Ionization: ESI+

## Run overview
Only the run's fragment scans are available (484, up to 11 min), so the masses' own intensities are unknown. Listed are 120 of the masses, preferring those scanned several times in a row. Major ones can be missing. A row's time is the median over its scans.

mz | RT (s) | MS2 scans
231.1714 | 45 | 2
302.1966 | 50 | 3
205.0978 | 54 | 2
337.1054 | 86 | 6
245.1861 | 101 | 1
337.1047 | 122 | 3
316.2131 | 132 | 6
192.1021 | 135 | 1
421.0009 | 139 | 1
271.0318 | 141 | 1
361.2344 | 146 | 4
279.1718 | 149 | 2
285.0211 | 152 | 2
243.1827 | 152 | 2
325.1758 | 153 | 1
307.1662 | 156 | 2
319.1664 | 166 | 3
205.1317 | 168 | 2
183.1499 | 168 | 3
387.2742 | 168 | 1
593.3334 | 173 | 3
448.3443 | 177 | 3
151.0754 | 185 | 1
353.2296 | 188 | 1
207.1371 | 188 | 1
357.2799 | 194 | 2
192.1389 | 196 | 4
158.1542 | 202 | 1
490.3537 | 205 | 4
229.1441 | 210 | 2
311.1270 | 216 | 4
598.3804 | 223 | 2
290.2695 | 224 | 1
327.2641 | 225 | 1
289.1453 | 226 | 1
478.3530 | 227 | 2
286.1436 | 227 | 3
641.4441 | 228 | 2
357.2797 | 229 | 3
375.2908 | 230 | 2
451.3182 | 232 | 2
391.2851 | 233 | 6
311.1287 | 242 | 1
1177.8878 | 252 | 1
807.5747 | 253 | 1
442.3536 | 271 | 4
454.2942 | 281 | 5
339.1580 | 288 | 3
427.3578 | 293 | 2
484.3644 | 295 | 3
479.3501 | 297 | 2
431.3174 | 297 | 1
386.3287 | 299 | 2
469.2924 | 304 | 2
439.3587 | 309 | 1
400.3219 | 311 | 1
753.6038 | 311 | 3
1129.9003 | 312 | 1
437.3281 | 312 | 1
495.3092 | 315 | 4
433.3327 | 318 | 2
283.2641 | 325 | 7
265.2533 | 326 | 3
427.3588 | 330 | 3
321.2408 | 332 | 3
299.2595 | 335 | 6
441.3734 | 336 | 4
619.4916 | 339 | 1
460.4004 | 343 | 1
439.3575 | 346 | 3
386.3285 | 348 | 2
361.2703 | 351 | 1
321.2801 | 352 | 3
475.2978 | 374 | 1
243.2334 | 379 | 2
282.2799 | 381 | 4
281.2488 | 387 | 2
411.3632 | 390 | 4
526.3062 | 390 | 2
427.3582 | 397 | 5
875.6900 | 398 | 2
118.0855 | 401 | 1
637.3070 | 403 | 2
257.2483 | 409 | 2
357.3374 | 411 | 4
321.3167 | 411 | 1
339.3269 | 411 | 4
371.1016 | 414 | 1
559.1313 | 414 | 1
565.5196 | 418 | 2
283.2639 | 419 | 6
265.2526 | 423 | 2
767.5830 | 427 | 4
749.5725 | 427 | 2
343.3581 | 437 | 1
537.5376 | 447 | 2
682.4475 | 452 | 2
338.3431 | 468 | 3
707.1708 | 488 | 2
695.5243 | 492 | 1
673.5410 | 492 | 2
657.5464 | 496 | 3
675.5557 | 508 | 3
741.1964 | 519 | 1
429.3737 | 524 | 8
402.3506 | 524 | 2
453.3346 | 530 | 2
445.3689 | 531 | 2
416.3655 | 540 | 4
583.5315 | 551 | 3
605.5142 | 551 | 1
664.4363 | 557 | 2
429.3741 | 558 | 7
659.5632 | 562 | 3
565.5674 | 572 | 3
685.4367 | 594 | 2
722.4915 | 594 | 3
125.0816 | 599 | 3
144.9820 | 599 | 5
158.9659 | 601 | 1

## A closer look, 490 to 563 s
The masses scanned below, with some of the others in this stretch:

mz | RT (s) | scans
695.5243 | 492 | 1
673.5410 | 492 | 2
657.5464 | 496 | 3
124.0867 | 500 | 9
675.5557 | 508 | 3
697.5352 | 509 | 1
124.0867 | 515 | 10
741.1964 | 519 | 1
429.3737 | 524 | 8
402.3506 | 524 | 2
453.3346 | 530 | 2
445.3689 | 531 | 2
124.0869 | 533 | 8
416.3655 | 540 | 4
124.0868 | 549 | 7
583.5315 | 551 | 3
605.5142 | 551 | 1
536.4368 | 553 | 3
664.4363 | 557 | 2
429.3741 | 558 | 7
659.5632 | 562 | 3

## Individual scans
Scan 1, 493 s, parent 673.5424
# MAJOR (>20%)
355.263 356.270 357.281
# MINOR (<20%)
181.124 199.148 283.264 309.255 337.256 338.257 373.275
Tentatively CCCCCCCCC=CCCCCCCCC(=O)OC1CCC2(C)C(C1)CC(O)C1C2CC(O)C2(C)C(C(C)CCC(=O)O)CCC12 or a related isomer (C42H72O6, [M+H]+).
Peak formulas, by exact mass: m/z 199.148 C15H19+; m/z 283.264 C18H35O2+; m/z 337.256 C17H37O6+; m/z 355.263 C24H35O2+; m/z 356.270 C24H36O2+•; m/z 357.281 C24H37O2+; m/z 373.275 C24H37O3+
Possible structures for C42H72O6 [M+H]+ (probability): CCCCCCCCC=CCCCCCCCC(=O)OC1CCC2(C)C(C1)CC(O)C1C2CC(O)C2(C)C(C(C)CCC(=O)O)CCC12 (19%); other (81%)

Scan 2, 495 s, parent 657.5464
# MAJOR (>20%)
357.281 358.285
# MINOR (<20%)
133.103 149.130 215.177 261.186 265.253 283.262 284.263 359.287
Ion C42H73O5+, likely [M+H]+ of C42H72O5; structure open.
Peak formulas, by exact mass: m/z 261.186 C17H25O2+; m/z 265.253 C18H33O+; m/z 283.262 C18H35O2+; m/z 357.281 C24H37O2+

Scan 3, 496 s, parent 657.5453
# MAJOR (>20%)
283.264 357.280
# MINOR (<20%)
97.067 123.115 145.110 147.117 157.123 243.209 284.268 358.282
Ion formula probably C42H73O5+. This spectrum alone may not be enough to confirm it.
Peak formulas, by exact mass: m/z 147.117 C11H15+; m/z 157.123 C9H17O2+; m/z 243.209 C18H27+; m/z 283.264 C18H35O2+; m/z 357.280 C24H37O2+

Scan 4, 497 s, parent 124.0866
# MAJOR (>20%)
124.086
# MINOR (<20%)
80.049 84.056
Ion C6H10N3+, likely [M+H]+ of C6H9N3; structure open. This scan alone may not settle the call.
Peak formulas, by exact mass: m/z 80.049 C5H6N+ (loss of CH4N2); m/z 84.056 C3H6N3+ (loss of C3H4); m/z 124.086 precursor

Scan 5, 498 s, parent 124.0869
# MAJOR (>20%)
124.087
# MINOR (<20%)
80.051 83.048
The ion is C6H10N3+. This scan alone may not settle the call.

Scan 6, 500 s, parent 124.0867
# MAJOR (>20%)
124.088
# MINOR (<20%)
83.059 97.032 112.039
Ion formula probably C6H10N3+.

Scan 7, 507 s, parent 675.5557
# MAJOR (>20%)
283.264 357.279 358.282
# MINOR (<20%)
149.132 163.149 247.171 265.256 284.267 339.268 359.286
Ion C42H75O6+, likely [M+H]+ of C42H74O6; structure open.
Peak formulas, by exact mass: m/z 163.149 C12H19+; m/z 283.264 C18H35O2+; m/z 339.268 C24H35O+; m/z 357.279 C24H37O2+
Possible structures for C42H74O6 [M+H]+ (probability): CCCCCCC(O)CCCCCCCCCCC(=O)OC1CCC2(C)C(CCC3C2CC(O)C2(C)C(C(C)CCC(=O)O)CCC32)C1 (in silico) (8%); CCCCCCC(O)CCCCCCCCCCC(=O)OC1CCC2(C)C(C1)CC(O)C1C2CCC2(C)C(C(C)CCC(=O)O)CCC12 (in silico) (6%); other (86%)

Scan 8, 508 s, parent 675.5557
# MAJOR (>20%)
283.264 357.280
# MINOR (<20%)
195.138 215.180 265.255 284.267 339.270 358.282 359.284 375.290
Ion C42H75O6+, likely [M+H]+ of C42H74O6; structure open.
Peak formulas, by exact mass: m/z 283.264 C18H35O2+; m/z 339.270 C24H35O+; m/z 357.280 C24H37O2+
Possible structures for C42H74O6 [M+H]+ (probability): CCCCCCC(O)CCCCCCCCCCC(=O)OC1CCC2(C)C(CCC3C2CC(O)C2(C)C(C(C)CCC(=O)O)CCC32)C1 (in silico) (8%); CCCCCCC(O)CCCCCCCCCCC(=O)OC1CCC2(C)C(C1)CC(O)C1C2CCC2(C)C(C(C)CCC(=O)O)CCC12 (in silico) (6%); other (86%)

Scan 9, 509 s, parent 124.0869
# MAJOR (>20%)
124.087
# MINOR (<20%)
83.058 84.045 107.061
The ion is C6H10N3+. This scan alone may not settle the call.

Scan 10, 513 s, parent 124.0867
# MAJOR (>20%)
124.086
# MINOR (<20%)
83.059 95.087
The ion is C6H10N3+. This scan alone may not settle the call.
Peak formulas, by exact mass: m/z 83.059 C4H7N2+ (loss of C2H3N); m/z 124.086 precursor

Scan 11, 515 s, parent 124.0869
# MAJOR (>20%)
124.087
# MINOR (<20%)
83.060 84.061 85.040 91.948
The ion is C6H10N3+.
Peak formulas, by exact mass: m/z 83.060 C4H7N2+ (loss of C2H3N); m/z 124.087 precursor

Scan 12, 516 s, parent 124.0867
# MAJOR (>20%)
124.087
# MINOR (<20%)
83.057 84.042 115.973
Ion formula probably C6H10N3+.

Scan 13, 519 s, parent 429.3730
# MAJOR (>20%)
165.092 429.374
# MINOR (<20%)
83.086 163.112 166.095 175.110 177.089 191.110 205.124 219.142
The ion is C29H49O2+. This scan alone may not settle the call.
Peak formulas, by exact mass: m/z 83.086 C6H11+; m/z 163.112 C11H15O+; m/z 165.092 C10H13O2+; m/z 429.374 precursor

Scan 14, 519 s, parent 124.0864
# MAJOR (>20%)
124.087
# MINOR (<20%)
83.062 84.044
The ion is C6H10N3+. This scan alone may not settle the call.

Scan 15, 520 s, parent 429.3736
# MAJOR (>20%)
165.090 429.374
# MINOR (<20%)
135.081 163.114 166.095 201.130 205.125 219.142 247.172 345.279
Ion formula probably C29H49O2+.
Peak formulas, by exact mass: m/z 135.081 C9H11O+; m/z 165.090 C10H13O2+; m/z 345.279 C23H37O2+ (loss of C6H12); m/z 429.374 precursor

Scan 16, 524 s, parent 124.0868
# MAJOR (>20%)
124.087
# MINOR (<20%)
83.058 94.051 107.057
The ion is C6H10N3+. This scan alone may not settle the call.

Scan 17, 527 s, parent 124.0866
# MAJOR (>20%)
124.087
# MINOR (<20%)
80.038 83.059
The ion is C6H10N3+. This scan alone may not settle the call.
Peak formulas, by exact mass: m/z 80.038 C4H4N2+•; m/z 83.059 C4H7N2+ (loss of C2H3N); m/z 124.087 precursor

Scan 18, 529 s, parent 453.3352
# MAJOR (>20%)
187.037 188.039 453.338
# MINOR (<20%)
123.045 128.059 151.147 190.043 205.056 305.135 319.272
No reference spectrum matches. Formula: undetermined. Fragments with one fitting formula: 151.147 C11H19+.

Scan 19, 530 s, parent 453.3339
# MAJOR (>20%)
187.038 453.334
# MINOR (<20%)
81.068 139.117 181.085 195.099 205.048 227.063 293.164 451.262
Ion formula probably C28H46NaO3+. This ion alone may not settle the call.

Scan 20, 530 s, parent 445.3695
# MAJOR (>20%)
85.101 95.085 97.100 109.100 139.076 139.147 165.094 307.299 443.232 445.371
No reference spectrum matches. Formula candidates: C29H49O3+ 0.59. Assuming C29H49O3+: assigned product ions: 307.299 C21H39O+, 139.147 C10H19+, 139.076 C8H11O2+, 109.100 C8H13+, 97.100 C7H13+, 95.085 C7H11+, 85.101 C6H13+.

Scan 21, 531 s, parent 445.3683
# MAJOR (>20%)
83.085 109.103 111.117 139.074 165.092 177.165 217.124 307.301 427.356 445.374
Ion formula probably C29H49O3+.

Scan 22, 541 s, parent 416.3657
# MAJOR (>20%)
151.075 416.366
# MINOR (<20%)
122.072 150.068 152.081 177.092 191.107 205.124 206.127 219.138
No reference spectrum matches. Formula candidates: C24H51NO2P+ 0.09.

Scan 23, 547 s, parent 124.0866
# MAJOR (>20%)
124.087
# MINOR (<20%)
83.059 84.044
The ion is C6H10N3+. This scan alone may not settle the call.

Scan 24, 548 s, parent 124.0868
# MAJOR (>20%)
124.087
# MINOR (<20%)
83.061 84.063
The ion is C6H10N3+. This scan alone may not settle the call.
Peak formulas, by exact mass: m/z 83.061 C4H7N2+ (loss of C2H3N); m/z 124.087 precursor

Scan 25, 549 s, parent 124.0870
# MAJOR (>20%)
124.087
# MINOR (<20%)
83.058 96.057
The ion is C6H10N3+. This scan alone may not settle the call.

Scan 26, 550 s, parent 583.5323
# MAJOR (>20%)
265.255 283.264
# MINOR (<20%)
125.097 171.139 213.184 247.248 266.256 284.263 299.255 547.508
Ion formula probably C36H71O5+. This ion alone may not settle the call.

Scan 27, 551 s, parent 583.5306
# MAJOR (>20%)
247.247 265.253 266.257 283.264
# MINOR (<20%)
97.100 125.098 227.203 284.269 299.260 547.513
Ion formula probably C36H71O5+. This ion alone may not settle the call.
Peak formulas, by exact mass: m/z 97.100 C7H13+; m/z 265.253 C18H33O+; m/z 283.264 C18H35O2+; m/z 299.260 C18H35O3+

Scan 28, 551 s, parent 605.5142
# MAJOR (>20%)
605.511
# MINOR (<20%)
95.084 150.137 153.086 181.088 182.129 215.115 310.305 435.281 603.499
The ion is C36H70NaO5+. This ion alone may not settle the call.

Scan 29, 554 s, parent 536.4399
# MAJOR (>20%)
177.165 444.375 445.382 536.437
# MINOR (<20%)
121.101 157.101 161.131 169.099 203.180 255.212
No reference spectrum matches. Formula: undetermined. Fragments with one fitting formula: 157.101 C12H13+, 121.101 C9H13+.

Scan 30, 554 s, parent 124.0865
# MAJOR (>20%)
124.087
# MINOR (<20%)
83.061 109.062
The ion is C6H10N3+. This scan alone may not settle the call.
Peak formulas, by exact mass: m/z 83.061 C4H7N2+ (loss of C2H3N); m/z 109.062 C5H7N3+•; m/z 124.087 precursor

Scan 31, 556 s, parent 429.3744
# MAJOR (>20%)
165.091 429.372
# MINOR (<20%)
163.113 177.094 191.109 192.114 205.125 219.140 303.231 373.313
The ion is C29H49O2+. This scan alone may not settle the call.
Peak formulas, by exact mass: m/z 163.113 C11H15O+; m/z 165.091 C10H13O2+; m/z 303.231 C20H31O2+; m/z 429.372 precursor

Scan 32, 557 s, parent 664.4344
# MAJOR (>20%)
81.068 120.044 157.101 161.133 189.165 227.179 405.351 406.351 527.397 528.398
Ion formula probably C44H58NO4+.

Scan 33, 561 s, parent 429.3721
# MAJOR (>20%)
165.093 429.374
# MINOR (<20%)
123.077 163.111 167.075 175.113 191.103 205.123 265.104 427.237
The ion is C29H49O2+.

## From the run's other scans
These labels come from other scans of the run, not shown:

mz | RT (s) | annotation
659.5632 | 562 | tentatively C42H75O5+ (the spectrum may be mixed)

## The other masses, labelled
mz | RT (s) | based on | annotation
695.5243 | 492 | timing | probably [M+Na]+ of the molecule that gives 673.5410 (C42H72O6)
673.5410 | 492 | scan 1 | tentatively CCCCCCCCC=CCCCCCCCC(=O)OC1CCC2(C)C(C1)CC(O)C1C2CC(O)C2(C)C(C(C)CCC(=O)O)CCC12 or an isomer, C42H72O6 [M+H]+
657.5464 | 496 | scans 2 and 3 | probably C42H72O5 [M+H]+
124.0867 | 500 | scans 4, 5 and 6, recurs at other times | probably C6H9N3 [M+H]+ (perhaps background, or a peak's tail)
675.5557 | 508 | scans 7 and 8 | probably C42H74O6 [M+H]+
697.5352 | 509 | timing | probably [M+Na]+ of the molecule that gives 675.5557 (C42H74O6)
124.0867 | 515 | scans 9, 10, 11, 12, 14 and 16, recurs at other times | probably C6H10N3+ (perhaps background, or a peak's tail)
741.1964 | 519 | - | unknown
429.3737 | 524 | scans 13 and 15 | probably C29H49O2+
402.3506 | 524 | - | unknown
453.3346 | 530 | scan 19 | tentatively C28H46NaO3+
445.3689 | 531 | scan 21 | tentatively C29H49O3+
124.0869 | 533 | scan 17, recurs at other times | probably C6H10N3+ (perhaps background, or a peak's tail)
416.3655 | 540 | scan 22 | unknown
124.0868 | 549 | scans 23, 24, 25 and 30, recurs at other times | probably C6H10N3+ (perhaps background, or a peak's tail)
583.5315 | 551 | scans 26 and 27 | tentatively C36H71O5+
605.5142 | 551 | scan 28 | probably C36H70NaO5+
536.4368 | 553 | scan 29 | unknown
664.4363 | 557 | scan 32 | tentatively C44H58NO4+
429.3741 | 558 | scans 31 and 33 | probably C29H49O2+

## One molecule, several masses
- At 492 s, 2 masses probably come from one molecule, tentatively CCCCCCCCC=CCCCCCCCC(=O)OC1CCC2(C)C(C1)CC(O)C1C2CC(O)C2(C)C(C(C)CCC(=O)O)CCC12 or an isomer (C42H72O6): 673.5410 [M+H]+ and 695.5243 [M+Na]+.
- At 508 s, 2 masses probably come from one molecule, C42H74O6: 675.5557 [M+H]+ and 697.5352 [M+Na]+.